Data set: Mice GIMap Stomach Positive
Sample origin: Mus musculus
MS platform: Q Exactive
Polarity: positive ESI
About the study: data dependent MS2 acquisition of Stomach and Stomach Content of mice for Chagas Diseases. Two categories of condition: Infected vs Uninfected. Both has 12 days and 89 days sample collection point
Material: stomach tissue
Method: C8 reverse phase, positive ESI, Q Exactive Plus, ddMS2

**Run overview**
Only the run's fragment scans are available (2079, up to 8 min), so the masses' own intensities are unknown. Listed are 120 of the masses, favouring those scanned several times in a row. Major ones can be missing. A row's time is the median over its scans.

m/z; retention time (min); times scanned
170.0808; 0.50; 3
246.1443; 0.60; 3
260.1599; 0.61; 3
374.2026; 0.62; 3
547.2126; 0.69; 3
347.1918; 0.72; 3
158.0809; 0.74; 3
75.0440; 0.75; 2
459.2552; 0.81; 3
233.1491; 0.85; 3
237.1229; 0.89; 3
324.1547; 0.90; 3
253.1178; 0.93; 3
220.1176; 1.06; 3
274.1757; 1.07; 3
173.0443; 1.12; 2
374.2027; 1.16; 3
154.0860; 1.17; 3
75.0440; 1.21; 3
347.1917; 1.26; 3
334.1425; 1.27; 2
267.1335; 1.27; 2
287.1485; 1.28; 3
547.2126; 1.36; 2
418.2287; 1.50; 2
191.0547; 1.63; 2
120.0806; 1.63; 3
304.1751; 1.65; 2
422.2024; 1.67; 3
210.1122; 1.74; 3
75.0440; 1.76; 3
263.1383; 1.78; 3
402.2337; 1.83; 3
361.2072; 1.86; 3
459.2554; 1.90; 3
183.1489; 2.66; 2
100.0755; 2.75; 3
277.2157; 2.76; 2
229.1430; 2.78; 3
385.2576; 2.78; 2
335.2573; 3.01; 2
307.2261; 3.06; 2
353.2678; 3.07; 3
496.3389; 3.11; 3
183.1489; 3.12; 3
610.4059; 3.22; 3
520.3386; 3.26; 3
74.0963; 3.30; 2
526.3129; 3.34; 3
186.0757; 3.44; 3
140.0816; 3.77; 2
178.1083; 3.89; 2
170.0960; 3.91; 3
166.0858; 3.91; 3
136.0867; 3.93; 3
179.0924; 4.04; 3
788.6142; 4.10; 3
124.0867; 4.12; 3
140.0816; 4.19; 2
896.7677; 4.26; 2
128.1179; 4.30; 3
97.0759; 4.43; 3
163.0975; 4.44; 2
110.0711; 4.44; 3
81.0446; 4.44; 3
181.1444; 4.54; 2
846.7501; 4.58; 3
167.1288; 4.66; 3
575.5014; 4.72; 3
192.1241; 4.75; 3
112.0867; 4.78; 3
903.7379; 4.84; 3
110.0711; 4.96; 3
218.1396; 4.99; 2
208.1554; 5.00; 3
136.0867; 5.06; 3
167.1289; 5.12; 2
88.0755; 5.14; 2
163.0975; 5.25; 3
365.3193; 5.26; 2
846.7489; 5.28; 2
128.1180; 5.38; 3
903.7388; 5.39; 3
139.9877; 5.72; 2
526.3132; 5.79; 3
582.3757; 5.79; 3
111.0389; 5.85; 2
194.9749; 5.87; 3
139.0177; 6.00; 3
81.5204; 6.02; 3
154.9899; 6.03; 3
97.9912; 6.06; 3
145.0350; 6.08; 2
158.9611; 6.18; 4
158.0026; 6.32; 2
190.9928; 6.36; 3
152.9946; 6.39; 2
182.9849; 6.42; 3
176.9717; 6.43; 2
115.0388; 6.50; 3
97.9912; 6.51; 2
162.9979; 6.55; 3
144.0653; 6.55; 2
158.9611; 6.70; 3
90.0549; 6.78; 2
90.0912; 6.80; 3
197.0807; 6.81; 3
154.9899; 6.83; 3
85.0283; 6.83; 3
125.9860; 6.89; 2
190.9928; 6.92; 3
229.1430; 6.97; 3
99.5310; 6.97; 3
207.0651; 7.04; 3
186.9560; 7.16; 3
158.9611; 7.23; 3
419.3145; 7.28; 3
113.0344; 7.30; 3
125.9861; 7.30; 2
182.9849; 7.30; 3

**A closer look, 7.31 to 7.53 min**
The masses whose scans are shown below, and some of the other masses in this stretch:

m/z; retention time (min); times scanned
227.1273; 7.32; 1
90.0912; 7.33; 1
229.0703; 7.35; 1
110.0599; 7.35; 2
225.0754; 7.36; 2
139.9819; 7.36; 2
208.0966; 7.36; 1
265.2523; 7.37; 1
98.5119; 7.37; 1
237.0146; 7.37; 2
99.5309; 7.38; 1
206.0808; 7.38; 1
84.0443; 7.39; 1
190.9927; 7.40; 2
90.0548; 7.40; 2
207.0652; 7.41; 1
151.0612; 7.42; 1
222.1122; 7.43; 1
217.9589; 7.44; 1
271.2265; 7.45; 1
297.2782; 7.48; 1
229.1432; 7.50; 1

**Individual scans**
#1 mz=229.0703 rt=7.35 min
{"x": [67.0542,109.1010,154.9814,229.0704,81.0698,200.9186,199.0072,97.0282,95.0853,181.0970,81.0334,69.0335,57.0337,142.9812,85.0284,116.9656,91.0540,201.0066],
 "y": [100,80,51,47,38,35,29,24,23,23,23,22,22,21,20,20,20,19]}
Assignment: Best ion formula, uncertain: C10H13O6+. Another ion of the same compound would help confirm this.

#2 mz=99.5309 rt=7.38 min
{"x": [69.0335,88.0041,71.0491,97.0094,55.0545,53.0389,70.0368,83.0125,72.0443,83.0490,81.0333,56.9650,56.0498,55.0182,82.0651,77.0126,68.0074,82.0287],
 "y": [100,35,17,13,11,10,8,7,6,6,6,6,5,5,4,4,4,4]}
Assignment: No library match. Formula: undetermined.

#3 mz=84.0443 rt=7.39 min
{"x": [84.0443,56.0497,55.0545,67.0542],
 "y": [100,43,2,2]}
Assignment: C4H6NO+; most likely C4H5NO as [M+H]+. No structure assigned.

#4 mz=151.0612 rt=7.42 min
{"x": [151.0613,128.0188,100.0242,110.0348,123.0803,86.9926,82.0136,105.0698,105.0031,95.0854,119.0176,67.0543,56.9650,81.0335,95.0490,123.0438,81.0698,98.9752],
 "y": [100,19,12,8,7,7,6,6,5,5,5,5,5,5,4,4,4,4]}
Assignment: The ion is C6H7N4O+.

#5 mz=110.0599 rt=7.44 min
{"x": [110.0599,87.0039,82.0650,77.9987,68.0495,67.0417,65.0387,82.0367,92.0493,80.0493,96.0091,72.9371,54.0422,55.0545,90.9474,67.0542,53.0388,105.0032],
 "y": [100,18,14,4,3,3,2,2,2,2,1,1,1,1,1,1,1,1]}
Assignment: Best ion formula, uncertain: C6H8NO+.

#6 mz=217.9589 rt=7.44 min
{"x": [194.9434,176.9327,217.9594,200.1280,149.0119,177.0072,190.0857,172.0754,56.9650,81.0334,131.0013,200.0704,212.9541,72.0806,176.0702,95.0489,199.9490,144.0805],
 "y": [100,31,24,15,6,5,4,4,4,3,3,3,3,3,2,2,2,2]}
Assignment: Reads as salt cluster ion (C4H7NO3NaK2+).

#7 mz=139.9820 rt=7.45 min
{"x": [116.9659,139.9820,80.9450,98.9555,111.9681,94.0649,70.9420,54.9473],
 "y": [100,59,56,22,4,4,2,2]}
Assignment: Reads as inorganic or metal-containing ion.

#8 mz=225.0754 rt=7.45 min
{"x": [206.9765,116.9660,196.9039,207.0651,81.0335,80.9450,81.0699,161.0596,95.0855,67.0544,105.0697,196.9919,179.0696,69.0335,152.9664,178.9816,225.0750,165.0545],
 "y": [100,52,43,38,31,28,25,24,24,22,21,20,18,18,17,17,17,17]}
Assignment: The ion is C11H13O5+.
Chance of each structure for C11H12O5 [M+H]+: Trinexapac, O=C1CC(C(=O)O)CC(=O)C1=C(O)C1CC1, p=0.10; Massarilactone H, C=C1OC(=O)C2=C1OC(C=CC)C(O)C2O, p=0.03; other, p=0.87

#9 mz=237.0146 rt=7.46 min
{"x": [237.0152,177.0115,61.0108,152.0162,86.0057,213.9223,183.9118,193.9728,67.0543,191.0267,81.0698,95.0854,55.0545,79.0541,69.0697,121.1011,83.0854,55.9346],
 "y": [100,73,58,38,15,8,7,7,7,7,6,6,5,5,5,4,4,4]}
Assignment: [M+H]+ of C10H8N2OS2; best candidate, uncertain: 2-(4,5-dihydro-1,3-thiazol-2-yl)-1,3-benzothiazol-6-ol, Oc1ccc2nc(C3=NCCS3)sc2c1. Class: Benzothiazoles.
Chance of each structure for C10H8N2OS2 [M+H]+: 2-(4,5-dihydro-1,3-thiazol-2-yl)-1,3-benzothiazol-6-ol, Oc1ccc2nc(C3=NCCS3)sc2c1, p=0.52; 2-(4,5-dihydro-1,3-thiazol-2-yl)-1,2-benzothiazol-3-one, O=c1c2ccccc2sn1C1=NCCS1, p=0.04; 2-(4,5-dihydro-1,3-thiazol-2-yl)-1,3-benzothiazol-4-ol, Oc1cccc2sc(C3=NCCS3)nc12, p=0.04; other, p=0.40

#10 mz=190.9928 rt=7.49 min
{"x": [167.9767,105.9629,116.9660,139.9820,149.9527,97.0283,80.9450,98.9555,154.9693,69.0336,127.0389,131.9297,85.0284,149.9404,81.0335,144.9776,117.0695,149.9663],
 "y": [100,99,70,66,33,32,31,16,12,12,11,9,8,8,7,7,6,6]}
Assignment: Reads as inorganic or metal-containing ion.

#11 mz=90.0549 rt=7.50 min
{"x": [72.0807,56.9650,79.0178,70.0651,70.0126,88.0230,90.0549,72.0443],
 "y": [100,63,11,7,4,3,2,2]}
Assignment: The ion is C3H8NO2+. Some main peaks are unassigned, so the spectrum may be mixed.

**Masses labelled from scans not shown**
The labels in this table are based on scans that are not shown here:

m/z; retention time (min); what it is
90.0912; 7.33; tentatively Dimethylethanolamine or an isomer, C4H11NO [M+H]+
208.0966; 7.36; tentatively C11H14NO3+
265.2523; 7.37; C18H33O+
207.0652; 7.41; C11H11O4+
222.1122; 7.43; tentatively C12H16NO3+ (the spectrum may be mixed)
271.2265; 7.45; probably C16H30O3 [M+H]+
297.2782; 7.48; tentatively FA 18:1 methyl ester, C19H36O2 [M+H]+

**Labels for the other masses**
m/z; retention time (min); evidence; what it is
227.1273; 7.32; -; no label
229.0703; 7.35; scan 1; tentatively C10H13O6+
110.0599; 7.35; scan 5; tentatively C6H8NO+
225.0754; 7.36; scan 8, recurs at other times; C11H13O5+ (perhaps background, or a peak's tail)
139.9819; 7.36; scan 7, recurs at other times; probably an inorganic or metal-containing ion (perhaps background, or a peak's tail)
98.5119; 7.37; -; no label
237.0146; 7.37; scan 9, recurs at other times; tentatively 2-(4,5-dihydro-1,3-thiazol-2-yl)-1,3-benzothiazol-6-ol, C10H8N2OS2 [M+H]+ (perhaps background, or a peak's tail)
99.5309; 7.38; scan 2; no label
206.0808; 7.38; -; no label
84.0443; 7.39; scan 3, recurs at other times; probably C4H5NO [M+H]+ (perhaps background, or a peak's tail)
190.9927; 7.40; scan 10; probably an inorganic or metal-containing ion
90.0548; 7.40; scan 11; probably C3H8NO2+ (the spectrum may be mixed)
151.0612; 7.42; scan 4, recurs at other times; probably C6H7N4O+ (perhaps background, or a peak's tail)
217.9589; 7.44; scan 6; probably a salt cluster ion
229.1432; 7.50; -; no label